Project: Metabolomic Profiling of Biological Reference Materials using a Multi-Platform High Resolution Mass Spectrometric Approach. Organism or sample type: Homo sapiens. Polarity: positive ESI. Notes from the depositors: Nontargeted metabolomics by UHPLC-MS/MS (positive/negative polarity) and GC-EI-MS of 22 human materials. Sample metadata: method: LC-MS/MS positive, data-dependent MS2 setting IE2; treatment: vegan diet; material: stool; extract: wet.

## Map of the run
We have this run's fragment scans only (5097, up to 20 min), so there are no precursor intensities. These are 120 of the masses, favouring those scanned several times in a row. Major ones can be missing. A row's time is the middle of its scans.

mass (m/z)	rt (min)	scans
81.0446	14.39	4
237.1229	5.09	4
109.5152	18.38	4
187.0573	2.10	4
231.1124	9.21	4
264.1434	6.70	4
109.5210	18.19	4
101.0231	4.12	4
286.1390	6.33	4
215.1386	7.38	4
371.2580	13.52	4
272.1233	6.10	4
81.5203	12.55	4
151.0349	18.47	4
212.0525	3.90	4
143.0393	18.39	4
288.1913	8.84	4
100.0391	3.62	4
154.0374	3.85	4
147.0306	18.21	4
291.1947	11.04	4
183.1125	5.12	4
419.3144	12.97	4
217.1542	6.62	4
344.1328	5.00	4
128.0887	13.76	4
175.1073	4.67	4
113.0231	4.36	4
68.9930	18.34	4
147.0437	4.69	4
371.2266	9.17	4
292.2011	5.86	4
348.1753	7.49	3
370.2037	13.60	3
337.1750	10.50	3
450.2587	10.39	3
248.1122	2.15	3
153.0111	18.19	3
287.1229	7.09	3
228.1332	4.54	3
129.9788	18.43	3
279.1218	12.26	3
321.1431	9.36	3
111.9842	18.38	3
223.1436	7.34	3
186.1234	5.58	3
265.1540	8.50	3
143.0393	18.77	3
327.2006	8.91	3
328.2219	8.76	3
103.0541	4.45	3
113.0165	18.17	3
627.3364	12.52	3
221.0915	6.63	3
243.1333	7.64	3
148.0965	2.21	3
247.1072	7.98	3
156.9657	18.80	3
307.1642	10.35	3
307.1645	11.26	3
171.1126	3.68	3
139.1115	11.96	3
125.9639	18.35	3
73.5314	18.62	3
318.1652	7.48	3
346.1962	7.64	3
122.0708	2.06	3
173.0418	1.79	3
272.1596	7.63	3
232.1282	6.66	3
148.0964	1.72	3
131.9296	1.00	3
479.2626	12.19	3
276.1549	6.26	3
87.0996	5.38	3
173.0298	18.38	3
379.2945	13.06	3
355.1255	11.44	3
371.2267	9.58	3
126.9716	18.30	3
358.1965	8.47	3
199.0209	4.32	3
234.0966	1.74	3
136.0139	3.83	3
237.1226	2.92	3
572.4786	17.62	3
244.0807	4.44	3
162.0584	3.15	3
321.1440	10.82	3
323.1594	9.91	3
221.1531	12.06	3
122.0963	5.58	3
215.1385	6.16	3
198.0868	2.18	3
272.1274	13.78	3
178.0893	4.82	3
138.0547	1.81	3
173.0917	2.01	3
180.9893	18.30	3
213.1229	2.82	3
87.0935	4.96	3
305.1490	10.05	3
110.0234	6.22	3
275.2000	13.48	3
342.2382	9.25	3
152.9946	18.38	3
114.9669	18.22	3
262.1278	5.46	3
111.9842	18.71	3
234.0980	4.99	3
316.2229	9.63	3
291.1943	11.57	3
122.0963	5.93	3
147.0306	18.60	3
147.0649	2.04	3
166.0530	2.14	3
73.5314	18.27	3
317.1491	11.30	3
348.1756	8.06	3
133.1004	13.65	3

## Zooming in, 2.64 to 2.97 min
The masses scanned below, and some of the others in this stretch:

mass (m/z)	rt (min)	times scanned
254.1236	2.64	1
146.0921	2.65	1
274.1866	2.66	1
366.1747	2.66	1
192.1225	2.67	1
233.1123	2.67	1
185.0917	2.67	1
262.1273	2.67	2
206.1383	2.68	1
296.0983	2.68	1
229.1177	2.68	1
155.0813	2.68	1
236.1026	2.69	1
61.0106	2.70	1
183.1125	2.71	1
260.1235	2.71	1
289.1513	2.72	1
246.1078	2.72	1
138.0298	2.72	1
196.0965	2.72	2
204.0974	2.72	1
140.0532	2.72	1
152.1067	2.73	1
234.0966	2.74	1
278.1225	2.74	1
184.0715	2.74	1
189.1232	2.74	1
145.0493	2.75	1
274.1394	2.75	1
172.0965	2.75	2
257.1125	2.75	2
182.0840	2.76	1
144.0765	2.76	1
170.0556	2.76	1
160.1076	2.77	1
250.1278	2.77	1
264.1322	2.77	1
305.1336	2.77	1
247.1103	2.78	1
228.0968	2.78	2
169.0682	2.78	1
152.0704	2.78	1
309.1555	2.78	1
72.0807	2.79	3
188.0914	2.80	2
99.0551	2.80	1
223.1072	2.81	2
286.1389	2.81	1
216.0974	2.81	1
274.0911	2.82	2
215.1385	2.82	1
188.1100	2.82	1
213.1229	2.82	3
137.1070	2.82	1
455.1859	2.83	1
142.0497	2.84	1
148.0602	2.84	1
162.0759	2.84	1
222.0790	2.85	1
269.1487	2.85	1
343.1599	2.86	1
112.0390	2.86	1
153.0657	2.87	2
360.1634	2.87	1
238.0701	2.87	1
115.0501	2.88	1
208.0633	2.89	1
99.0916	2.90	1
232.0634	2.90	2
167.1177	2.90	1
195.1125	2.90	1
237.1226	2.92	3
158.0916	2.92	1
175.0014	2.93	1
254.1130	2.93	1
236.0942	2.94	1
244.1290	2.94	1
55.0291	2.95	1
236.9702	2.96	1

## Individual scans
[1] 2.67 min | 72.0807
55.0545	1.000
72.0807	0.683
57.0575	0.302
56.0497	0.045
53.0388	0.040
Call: Ion formula C4H10N+; adduct and structure open.
Peaks: 55.0545 C4H7+ (loss of NH3); 56.0497 C3H6N+ (loss of CH4); 72.0807 C4H10N+ (precursor)

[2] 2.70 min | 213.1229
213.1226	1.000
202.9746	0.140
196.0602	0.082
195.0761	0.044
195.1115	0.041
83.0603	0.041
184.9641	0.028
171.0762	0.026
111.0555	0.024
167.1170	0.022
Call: Ion formula C10H17N2O3+; adduct and structure open. A better scan would help confirm this.

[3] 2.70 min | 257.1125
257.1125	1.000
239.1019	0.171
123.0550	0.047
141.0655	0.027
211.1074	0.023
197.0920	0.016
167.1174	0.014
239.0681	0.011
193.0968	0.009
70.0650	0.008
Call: Ion formula C11H17N2O5+; adduct and structure open.
Peaks: 70.0650 C4H8N+; 123.0550 C6H7N2O+; 141.0655 C6H9N2O2+; 167.1174 C9H15N2O+ (loss of C2H2O4); 193.0968 C10H13N2O2+ (loss of CH2O2 + H2O); 197.0920 C9H13N2O3+ (loss of C2H4O2); 211.1074 C10H15N2O3+ (loss of CH2O2); 239.1019 C11H15N2O4+ (loss of H2O); 257.1125 C11H17N2O5+ (precursor)

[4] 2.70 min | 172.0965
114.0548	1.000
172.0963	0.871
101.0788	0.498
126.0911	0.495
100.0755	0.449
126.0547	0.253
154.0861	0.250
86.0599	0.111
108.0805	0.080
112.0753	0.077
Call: Ion C8H14NO3+, likely [M+H]+ of C8H13NO3; structure open.
Peaks: 86.0599 C4H8NO+ (loss of C4H6O2); 100.0755 C5H10NO+ (loss of C3H4O2); 108.0805 C7H10N+ (loss of CH2O2 + H2O); 112.0753 C6H10NO+ (loss of C2H4O2); 114.0548 C5H8NO2+ (loss of C3H6O); 126.0547 C6H8NO2+ (loss of C2H6O); 126.0911 C7H12NO+ (loss of CH2O2); 154.0861 C8H12NO2+ (loss of H2O); 172.0963 C8H14NO3+ (precursor)

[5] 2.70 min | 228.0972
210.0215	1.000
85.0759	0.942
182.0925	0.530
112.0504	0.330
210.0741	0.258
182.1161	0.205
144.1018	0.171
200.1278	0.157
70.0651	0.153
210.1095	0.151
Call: Ion C9H14N3O4+, likely [M+H]+ of C9H13N3O4; structure open. Class: Carboxylic acids and derivatives.
Peaks: 70.0651 C4H8N+; 85.0759 C4H9N2+; 112.0504 C4H6N3O+; 144.1018 C7H14NO2+ (loss of C2N2O2); 182.0925 C8H12N3O2+ (loss of CH2O2)

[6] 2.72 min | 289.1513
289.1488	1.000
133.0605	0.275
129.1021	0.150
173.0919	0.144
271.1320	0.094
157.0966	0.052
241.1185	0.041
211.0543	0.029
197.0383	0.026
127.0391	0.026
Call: Small ions: 173.0919 C7H13N2O3+, 157.0966 C7H13N2O2+, 129.1021 C6H13N2O+, 127.0391 C6H7O3+. Ranked ion formulas (unconfirmed): C9H26N2O6P+ 0.09.

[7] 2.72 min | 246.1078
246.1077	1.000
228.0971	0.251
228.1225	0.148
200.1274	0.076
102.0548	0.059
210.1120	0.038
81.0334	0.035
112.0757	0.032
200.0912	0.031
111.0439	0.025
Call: Ion formula probably C9H16N3O5+.
Peaks: 81.0334 C5H5O+; 102.0548 C4H8NO2+; 111.0439 C6H7O2+; 112.0757 C6H10NO+; 228.0971 C9H14N3O4+ (loss of H2O); 246.1077 C9H16N3O5+ (precursor)
Ranked candidates for C9H15N3O5 [M+H]+: CC(=NO)c1ncc(C(O)C(O)C(O)CO)[nH]1: 38%; O=C1CNC(C(=O)NC(CCO)C(=O)O)CN1: 8%; not listed: 54%

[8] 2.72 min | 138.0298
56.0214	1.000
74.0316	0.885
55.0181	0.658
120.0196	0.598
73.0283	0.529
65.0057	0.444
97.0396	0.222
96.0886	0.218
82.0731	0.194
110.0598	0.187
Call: Ion formula C4H9O3S+; adduct and structure open. The selected precursor is its M+1 isotope peak.

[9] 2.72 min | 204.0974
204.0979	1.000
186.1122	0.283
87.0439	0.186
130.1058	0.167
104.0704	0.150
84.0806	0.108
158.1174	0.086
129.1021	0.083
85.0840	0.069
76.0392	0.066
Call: Ion formula C7H14N3O4+; adduct and structure open. Another ion of the same compound would help confirm this.
Peaks: 76.0392 C2H6NO2+; 84.0806 C5H10N+; 87.0439 C4H7O2+; 104.0704 C4H10NO2+; 129.1021 C6H13N2O+ (loss of CHNO3); 204.0979 C7H14N3O4+ (precursor)

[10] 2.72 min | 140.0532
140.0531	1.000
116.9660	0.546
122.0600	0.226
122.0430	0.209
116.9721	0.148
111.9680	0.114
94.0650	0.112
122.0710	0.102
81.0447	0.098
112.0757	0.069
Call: Losses from the precursor: H2O to 122.0430. Small ions: 94.0650 C6H8N+.

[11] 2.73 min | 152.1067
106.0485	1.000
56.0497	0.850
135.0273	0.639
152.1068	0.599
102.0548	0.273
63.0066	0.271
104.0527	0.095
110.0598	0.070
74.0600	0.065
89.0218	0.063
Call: Ion C9H14NO+, likely [M+H]+ of C9H13NO; structure open.

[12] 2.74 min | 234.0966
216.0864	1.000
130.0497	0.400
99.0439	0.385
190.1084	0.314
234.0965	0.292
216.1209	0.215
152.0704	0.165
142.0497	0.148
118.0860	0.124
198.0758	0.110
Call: Ion C9H16NO6+, likely [M+H]+ of C9H15NO6; structure open.
Peaks: 99.0439 C5H7O2+; 118.0860 C5H12NO2+; 130.0497 C5H8NO3+; 142.0497 C6H8NO3+ (loss of C3H8O3); 152.0704 C8H10NO2+; 198.0758 C9H12NO4+ (loss of 2 H2O); 216.0864 C9H14NO5+ (loss of H2O); 234.0965 C9H16NO6+ (precursor)

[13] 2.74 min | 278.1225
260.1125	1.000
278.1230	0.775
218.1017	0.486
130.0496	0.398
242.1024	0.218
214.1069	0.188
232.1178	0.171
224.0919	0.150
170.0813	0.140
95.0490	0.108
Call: Ion C11H20NO7+, likely [M+H]+ of C11H19NO7; structure open. Class: Carboxylic acids and derivatives.
Peaks: 95.0490 C6H7O+; 130.0496 C5H8NO3+; 170.0813 C8H12NO3+; 214.1069 C10H16NO4+ (loss of CH2O2 + H2O); 218.1017 C9H16NO5+ (loss of C2H4O2); 224.0919 C11H14NO4+ (loss of 3 H2O); 232.1178 C10H18NO5+ (loss of CH2O2); 242.1024 C11H16NO5+ (loss of 2 H2O); 260.1125 C11H18NO6+ (loss of H2O); 278.1230 C11H20NO7+ (precursor)

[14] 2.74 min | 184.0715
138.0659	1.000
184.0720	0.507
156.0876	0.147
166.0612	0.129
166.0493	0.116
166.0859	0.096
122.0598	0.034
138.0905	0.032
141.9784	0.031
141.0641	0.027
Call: Ion C7H10N3O3+, likely [M+H]+ of C7H9N3O3; structure open.
Peaks: 138.0659 C6H8N3O+ (loss of CH2O2); 166.0612 C7H8N3O2+ (loss of H2O); 184.0720 C7H10N3O3+ (precursor)

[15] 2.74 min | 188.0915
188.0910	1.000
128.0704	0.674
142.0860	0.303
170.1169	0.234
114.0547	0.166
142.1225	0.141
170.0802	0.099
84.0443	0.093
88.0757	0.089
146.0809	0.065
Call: Ion formula C8H14NO4+; adduct and structure open. A better scan would help confirm this.
Peaks: 84.0443 C4H6NO+; 88.0757 C4H10NO+; 114.0547 C5H8NO2+ (loss of C3H6O2); 128.0704 C6H10NO2+ (loss of C2H4O2); 142.0860 C7H12NO2+ (loss of CH2O2); 146.0809 C6H12NO3+ (loss of C2H2O); 170.0802 C8H12NO3+ (loss of H2O); 188.0910 C8H14NO4+ (precursor)

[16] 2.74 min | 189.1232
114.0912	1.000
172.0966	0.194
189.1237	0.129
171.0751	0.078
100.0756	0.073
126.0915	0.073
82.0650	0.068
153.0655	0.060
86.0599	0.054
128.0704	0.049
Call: Ion C8H17N2O3+, likely [M+H]+ of C8H16N2O3; structure open.
Peaks: 82.0650 C5H8N+; 86.0599 C4H8NO+; 100.0756 C5H10NO+ (loss of C3H7NO2); 114.0912 C6H12NO+ (loss of C2H5NO2); 126.0915 C7H12NO+ (loss of CH5NO2); 128.0704 C6H10NO2+ (loss of C2H7NO); 172.0966 C8H14NO3+ (loss of NH3); 189.1237 C8H17N2O3+ (precursor)

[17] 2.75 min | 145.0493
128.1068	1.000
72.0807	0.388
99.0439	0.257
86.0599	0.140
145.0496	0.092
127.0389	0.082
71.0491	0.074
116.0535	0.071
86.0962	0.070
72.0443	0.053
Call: Ion formula C6H9O4+; adduct and structure open. Some main peaks are unassigned, so the spectrum may be mixed.

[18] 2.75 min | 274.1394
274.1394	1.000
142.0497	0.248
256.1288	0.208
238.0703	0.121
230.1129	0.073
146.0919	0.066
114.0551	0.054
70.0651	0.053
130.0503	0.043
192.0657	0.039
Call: Ion formula probably C11H20N3O5+.
Peaks: 70.0651 C4H8N+; 114.0551 C5H8NO2+; 130.0503 C5H8NO3+; 142.0497 C6H8NO3+; 146.0919 C5H12N3O2+; 192.0657 C10H10NO3+; 230.1129 C9H16N3O4+ (loss of C2H4O); 256.1288 C11H18N3O4+ (loss of H2O); 274.1394 C11H20N3O5+ (precursor)

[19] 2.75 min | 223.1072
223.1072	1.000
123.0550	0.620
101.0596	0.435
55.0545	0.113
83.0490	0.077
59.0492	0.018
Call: Tentatively 5-(3-carbamoylpyridin-1-ium-1-yl)pentanoic acid, NC(=O)c1ccc[n+](CCCCC(=O)O)c1 or a related isomer (C11H15N2O3, [M]+).
Peaks: 55.0545 C4H7+; 83.0490 C5H7O+; 101.0596 C5H9O2+; 123.0550 C6H7N2O+; 223.1072 C11H15N2O3+ (precursor)
Ranked candidates for C11H15N2O3 [M]+: 5-(3-carbamoylpyridin-1-ium-1-yl)pentanoic acid, NC(=O)c1ccc[n+](CCCCC(=O)O)c1: 48%; 5-(4-carbamoylpyridin-1-ium-1-yl)pentanoic acid, NC(=O)c1cc[n+](CCCCC(=O)O)cc1: 12%; not listed: 40%

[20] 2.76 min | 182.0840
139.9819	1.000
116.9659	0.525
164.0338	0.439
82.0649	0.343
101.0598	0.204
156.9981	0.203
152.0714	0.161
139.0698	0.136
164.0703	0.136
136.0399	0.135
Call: No confident match or formula.

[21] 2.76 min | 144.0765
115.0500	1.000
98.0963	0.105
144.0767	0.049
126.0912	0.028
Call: Ion C5H10N3O2+, likely [M+H]+ of C5H9N3O2; structure open.
Peaks: 115.0500 C4H7N2O2+ (loss of CH3N); 144.0767 C5H10N3O2+ (precursor)

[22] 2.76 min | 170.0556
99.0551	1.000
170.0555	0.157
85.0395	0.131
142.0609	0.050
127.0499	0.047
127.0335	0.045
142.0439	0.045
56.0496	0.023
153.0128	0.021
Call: Ion formula C6H8N3O3+; adduct and structure open.
Peaks: 85.0395 C3H5N2O+ (loss of C3H3NO2); 99.0551 C4H7N2O+ (loss of C2HNO2); 127.0499 C5H7N2O2+ (loss of HNCO); 142.0609 C5H8N3O2+ (loss of CO); 170.0555 C6H8N3O3+ (precursor)

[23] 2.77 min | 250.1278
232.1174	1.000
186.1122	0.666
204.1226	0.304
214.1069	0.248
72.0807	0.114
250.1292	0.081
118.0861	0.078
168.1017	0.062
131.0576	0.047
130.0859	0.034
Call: Ion C10H20NO6+, likely [M+H]+ of C10H19NO6; structure open. Class: Carboxylic acids and derivatives.
Peaks: 72.0807 C4H10N+; 118.0861 C5H12NO2+; 168.1017 C9H14NO2+; 186.1122 C9H16NO3+ (loss of CH2O2 + H2O); 204.1226 C9H18NO4+ (loss of CH2O2); 214.1069 C10H16NO4+ (loss of 2 H2O); 232.1174 C10H18NO5+ (loss of H2O); 250.1292 C10H20NO6+ (precursor)
Ranked candidates for C10H19NO6 [M+H]+: CC(C)C(NCC1(O)OCC(O)C1O)C(=O)O (in silico): 14%; CC(C)C(NCC(=O)C(O)C(O)CO)C(=O)O: 13%; O=C(O)CCCCNCC1(O)OCC(O)C1O: 4%; not listed: 69%

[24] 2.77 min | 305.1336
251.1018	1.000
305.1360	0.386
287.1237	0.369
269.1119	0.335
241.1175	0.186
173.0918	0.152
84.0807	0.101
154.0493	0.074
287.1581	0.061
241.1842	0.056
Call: Ion formula C12H21N2O7+; adduct and structure open.
Peaks: 84.0807 C5H10N+; 154.0493 C7H8NO3+; 173.0918 C7H13N2O3+; 241.1175 C11H17N2O4+ (loss of CH2O2 + H2O); 251.1018 C12H15N2O4+ (loss of 3 H2O); 269.1119 C12H17N2O5+ (loss of 2 H2O); 287.1237 C12H19N2O6+ (loss of H2O); 305.1360 C12H21N2O7+ (precursor)

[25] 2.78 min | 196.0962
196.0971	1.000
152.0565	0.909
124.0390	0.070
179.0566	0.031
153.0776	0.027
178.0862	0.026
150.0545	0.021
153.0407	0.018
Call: Ion formula C10H14NO3+; adduct and structure open. A better scan would help confirm this.

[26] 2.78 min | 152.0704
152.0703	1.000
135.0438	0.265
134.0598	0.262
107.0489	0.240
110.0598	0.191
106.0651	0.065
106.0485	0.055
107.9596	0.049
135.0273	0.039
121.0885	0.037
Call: Ion formula C8H10NO2+; adduct and structure open.
Peaks: 106.0651 C7H8N+ (loss of CH2O2); 107.0489 C7H7O+ (loss of CH3NO); 110.0598 C6H8NO+ (loss of C2H2O); 134.0598 C8H8NO+ (loss of H2O); 135.0438 C8H7O2+ (loss of NH3); 152.0703 C8H10NO2+ (precursor)

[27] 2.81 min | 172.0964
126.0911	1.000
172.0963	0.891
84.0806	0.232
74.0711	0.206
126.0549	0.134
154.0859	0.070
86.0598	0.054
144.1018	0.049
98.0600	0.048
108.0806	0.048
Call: Ion formula C8H14NO3+; adduct and structure open. Class: Carboxylic acids and derivatives.
Peaks: 84.0806 C5H10N+ (loss of C3H4O3); 86.0598 C4H8NO+ (loss of C4H6O2); 98.0600 C5H8NO+ (loss of C3H6O2); 108.0806 C7H10N+ (loss of CH2O2 + H2O); 126.0549 C6H8NO2+ (loss of C2H6O); 126.0911 C7H12NO+ (loss of CH2O2); 144.1018 C7H14NO2+ (loss of CO); 154.0859 C8H12NO2+ (loss of H2O); 172.0963 C8H14NO3+ (precursor)

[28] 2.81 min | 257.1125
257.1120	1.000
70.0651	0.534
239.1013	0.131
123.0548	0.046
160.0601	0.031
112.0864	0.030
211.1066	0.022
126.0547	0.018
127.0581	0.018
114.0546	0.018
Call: Ion formula probably C11H17N2O5+. Another ion of the same compound would help confirm this.
Peaks: 70.0651 C4H8N+; 123.0548 C6H7N2O+; 160.0601 C6H10NO4+ (loss of C5H7NO); 211.1066 C10H15N2O3+ (loss of CH2O2); 239.1013 C11H15N2O4+ (loss of H2O); 257.1120 C11H17N2O5+ (precursor)

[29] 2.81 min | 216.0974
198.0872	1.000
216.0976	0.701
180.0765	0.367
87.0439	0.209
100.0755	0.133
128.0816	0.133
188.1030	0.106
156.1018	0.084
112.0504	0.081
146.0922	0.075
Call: Ion C8H14N3O4+, likely [M+H]+ of C8H13N3O4; structure open.
Peaks: 87.0439 C4H7O2+; 100.0755 C5H10NO+; 112.0504 C4H6N3O+; 128.0816 C5H10N3O+ (loss of C3H4O3); 146.0922 C5H12N3O2+ (loss of C3H2O2); 180.0765 C8H10N3O2+ (loss of 2 H2O); 188.1030 C7H14N3O3+ (loss of CO); 198.0872 C8H12N3O3+ (loss of H2O); 216.0976 C8H14N3O4+ (precursor)

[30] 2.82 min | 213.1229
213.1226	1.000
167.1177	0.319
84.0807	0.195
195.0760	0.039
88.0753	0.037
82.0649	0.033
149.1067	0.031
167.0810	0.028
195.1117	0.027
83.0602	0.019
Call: Ion C10H17N2O3+, likely [M+H]+ of C10H16N2O3; structure open. Class: Carboxylic acids and derivatives.
Peaks: 82.0649 C5H8N+; 83.0602 C4H7N2+; 84.0807 C5H10N+; 88.0753 C4H10NO+; 149.1067 C9H13N2+ (loss of CH2O2 + H2O); 167.0810 C8H11N2O2+ (loss of C2H6O); 167.1177 C9H15N2O+ (loss of CH2O2); 195.1117 C10H15N2O2+ (loss of H2O); 213.1226 C10H17N2O3+ (precursor)

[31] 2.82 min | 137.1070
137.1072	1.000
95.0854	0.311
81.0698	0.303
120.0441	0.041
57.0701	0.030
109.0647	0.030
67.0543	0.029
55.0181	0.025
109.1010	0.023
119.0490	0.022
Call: Ion formula C8H13N2+; adduct and structure open.
Peaks: 57.0701 C4H9+ (loss of C4H4N2); 67.0543 C5H7+ (loss of C3H6N2); 81.0698 C6H9+ (loss of C2H4N2); 95.0854 C7H11+ (loss of CH2N2); 137.1072 C8H13N2+ (precursor)

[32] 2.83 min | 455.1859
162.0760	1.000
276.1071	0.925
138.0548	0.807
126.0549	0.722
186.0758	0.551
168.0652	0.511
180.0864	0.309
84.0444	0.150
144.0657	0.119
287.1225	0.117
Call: (NAG)(MUR)-None, CC(=O)NC1C(OC2C(CO)OC(O)C(N)C2OC(C)C(=O)O)OC(CO)C(O)C1O or a close isomer (C17H30N2O12, [M+H]+). Class: Organooxygen compounds.
Peaks: 84.0444 C4H6NO+; 126.0549 C6H8NO2+; 138.0548 C7H8NO2+; 144.0657 C6H10NO3+; 162.0760 C6H12NO4+; 168.0652 C8H10NO3+; 180.0864 C6H14NO5+; 186.0758 C8H12NO4+; 276.1071 C11H18NO7+; 287.1225 C12H19N2O6+

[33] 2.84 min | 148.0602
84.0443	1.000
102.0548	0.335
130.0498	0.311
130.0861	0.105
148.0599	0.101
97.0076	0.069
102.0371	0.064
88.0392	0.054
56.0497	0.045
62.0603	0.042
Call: Ion formula C5H10NO4+; adduct and structure open. Class: Carboxylic acids and derivatives.
Peaks: 56.0497 C3H6N+ (loss of C2H4O4); 62.0603 C2H8NO+ (loss of C3H2O3); 84.0443 C4H6NO+ (loss of CH2O2 + H2O); 88.0392 C3H6NO2+ (loss of C2H4O2); 102.0548 C4H8NO2+ (loss of CH2O2); 130.0498 C5H8NO3+ (loss of H2O); 148.0599 C5H10NO4+ (precursor)

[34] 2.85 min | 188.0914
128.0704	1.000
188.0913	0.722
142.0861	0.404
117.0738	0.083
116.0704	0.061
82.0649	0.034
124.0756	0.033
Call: Ion C8H14NO4+, likely [M+H]+ of C8H13NO4; structure open. Class: Carboxylic acids and derivatives.
Peaks: 116.0704 C5H10NO2+ (loss of C3H4O2); 128.0704 C6H10NO2+ (loss of C2H4O2); 142.0861 C7H12NO2+ (loss of CH2O2); 188.0913 C8H14NO4+ (precursor)
Ranked candidates for C8H13NO4 [M+H]+: 1-(2-carboxyethyl)pyrrolidine-2-carboxylic acid, O=C(O)CCN1CCCC1C(=O)O: 45%; 6-(carboxymethyl)piperidine-2-carboxylic acid, O=C(O)CC1CCCC(C(=O)O)N1: 3%; not listed: 52%

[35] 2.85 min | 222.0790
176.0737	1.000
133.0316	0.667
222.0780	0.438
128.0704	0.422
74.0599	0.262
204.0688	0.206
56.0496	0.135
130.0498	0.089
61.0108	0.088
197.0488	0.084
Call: Ion formula C8H16NO4S+; adduct and structure open. Class: Carboxylic acids and derivatives.
Peaks: 56.0496 C3H6N+; 61.0108 C2H5S+; 74.0599 C3H8NO+; 128.0704 C6H10NO2+ (loss of C2H6O2S); 130.0498 C5H8NO3+ (loss of C3H8OS); 133.0316 C5H9O2S+ (loss of C3H7NO2); 176.0737 C7H14NO2S+ (loss of CH2O2); 204.0688 C8H14NO3S+ (loss of H2O); 222.0780 C8H16NO4S+ (precursor)

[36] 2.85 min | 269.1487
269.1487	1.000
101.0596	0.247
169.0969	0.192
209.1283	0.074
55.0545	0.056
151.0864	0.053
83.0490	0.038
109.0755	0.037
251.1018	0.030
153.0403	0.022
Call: Ion C13H21N2O4+; neutral C13H20N2O4, RDBE 5; structure open.
Peaks: 55.0545 C4H7+; 83.0490 C5H7O+; 101.0596 C5H9O2+; 109.0755 C6H9N2+; 151.0864 C8H11N2O+; 169.0969 C8H13N2O2+; 209.1283 C11H17N2O2+ (loss of C2H4O2); 269.1487 C13H21N2O4+ (precursor)

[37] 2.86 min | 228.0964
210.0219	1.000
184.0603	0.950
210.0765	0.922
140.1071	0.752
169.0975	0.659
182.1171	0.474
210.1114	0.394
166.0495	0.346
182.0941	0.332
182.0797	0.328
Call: Ion formula probably C9H14N3O4+. A better scan would help confirm this.

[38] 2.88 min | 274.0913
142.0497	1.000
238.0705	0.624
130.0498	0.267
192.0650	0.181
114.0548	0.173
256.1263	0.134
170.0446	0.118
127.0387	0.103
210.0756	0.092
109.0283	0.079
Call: Ion formula probably C11H16NO7+.
Peaks: 109.0283 C6H5O2+; 114.0548 C5H8NO2+; 127.0387 C6H7O3+; 130.0498 C5H8NO3+; 142.0497 C6H8NO3+; 170.0446 C7H8NO4+; 192.0650 C10H10NO3+; 210.0756 C10H12NO4+ (loss of CH2O2 + H2O); 238.0705 C11H12NO5+ (loss of 2 H2O)

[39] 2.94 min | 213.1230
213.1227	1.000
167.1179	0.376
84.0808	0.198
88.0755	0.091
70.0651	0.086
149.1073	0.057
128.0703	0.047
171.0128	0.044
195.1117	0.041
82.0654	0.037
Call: Ion C10H17N2O3+, likely [M+H]+ of C10H16N2O3; structure open. Class: Carboxylic acids and derivatives.
Peaks: 70.0651 C4H8N+; 82.0654 C5H8N+; 84.0808 C5H10N+; 88.0755 C4H10NO+; 128.0703 C6H10NO2+ (loss of C4H7NO); 149.1073 C9H13N2+ (loss of CH2O2 + H2O); 167.1179 C9H15N2O+ (loss of CH2O2); 195.1117 C10H15N2O2+ (loss of H2O); 213.1227 C10H17N2O3+ (precursor)
Ranked candidates for C10H16N2O3 [M+H]+: Pro-Pro, O=C(O)C1CCCN1C(=O)C1CCCN1: 17%; not listed: 83%

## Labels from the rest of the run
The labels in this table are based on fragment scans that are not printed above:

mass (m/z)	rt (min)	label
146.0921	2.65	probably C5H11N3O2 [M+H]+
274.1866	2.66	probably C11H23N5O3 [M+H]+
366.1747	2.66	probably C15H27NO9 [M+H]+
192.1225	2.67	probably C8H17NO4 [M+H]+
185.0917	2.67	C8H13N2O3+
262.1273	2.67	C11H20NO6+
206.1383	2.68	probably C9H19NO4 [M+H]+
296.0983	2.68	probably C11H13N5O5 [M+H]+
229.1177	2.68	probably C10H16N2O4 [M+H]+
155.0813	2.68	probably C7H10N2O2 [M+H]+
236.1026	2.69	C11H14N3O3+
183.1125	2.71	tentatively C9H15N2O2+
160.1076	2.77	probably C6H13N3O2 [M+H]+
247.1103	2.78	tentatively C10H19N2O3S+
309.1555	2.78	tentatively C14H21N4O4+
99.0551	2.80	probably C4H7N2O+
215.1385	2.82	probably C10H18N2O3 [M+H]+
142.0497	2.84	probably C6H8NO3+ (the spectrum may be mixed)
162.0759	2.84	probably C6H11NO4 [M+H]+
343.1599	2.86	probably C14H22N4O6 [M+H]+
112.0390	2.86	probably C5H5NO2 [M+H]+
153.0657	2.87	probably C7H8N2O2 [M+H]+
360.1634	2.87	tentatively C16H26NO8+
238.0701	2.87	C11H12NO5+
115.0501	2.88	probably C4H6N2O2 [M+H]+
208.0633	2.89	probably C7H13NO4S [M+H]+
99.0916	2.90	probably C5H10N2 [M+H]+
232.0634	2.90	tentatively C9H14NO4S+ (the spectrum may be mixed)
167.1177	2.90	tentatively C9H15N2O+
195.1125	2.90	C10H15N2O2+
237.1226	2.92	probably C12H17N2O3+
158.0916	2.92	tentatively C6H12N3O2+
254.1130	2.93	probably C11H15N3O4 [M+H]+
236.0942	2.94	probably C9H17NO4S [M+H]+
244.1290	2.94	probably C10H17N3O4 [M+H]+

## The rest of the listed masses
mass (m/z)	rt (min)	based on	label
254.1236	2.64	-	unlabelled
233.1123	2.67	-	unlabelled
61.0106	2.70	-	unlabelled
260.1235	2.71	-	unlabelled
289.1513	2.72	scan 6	unlabelled
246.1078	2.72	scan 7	tentatively C9H16N3O5+
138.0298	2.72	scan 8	perhaps an isotope peak of C4H9O3S+
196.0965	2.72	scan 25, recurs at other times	probably C10H14NO3+ (perhaps background, or a peak's tail)
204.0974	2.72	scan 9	probably C7H14N3O4+
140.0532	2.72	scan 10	unlabelled
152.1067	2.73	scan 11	probably C9H13NO [M+H]+
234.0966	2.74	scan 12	probably C9H15NO6 [M+H]+
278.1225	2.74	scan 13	probably C11H19NO7 [M+H]+
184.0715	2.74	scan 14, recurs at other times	probably C7H9N3O3 [M+H]+ (perhaps background, or a peak's tail)
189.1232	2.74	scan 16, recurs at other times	probably C8H16N2O3 [M+H]+ (perhaps background, or a peak's tail)
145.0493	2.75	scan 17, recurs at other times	probably C6H9O4+ (the spectrum may be mixed) (perhaps background, or a peak's tail)
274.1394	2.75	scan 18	tentatively C11H20N3O5+
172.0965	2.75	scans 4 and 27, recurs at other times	probably C8H13NO3 [M+H]+ (perhaps background, or a peak's tail)
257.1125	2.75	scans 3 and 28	C11H17N2O5+
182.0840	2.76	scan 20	unlabelled
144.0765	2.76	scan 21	probably C5H9N3O2 [M+H]+
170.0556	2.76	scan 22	C6H8N3O3+
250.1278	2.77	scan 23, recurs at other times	probably C10H19NO6 [M+H]+ (perhaps background, or a peak's tail)
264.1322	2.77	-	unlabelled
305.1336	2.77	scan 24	C12H21N2O7+
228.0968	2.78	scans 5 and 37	probably C9H13N3O4 [M+H]+
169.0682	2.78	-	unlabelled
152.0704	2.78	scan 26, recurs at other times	C8H10NO2+ (perhaps background, or a peak's tail)
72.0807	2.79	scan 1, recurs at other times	C4H10N+ (perhaps background, or a peak's tail)
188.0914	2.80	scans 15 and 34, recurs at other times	probably C8H13NO4 [M+H]+ (perhaps background, or a peak's tail)
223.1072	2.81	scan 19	tentatively 5-(3-carbamoylpyridin-1-ium-1-yl)pentanoic acid or an isomer, C11H15N2O3 [M]+
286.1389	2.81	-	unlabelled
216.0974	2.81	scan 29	probably C8H13N3O4 [M+H]+
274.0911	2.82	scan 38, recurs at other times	tentatively C11H16NO7+ (perhaps background, or a peak's tail)
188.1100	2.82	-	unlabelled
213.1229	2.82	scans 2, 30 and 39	probably C10H16N2O3 [M+H]+
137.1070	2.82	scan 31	C8H13N2+
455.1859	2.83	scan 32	(NAG)(MUR)-None or an isomer, C17H30N2O12 [M+H]+
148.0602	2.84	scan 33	C5H10NO4+
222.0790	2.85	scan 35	C8H16NO4S+
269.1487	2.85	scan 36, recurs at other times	C13H21N2O4+ (perhaps background, or a peak's tail)
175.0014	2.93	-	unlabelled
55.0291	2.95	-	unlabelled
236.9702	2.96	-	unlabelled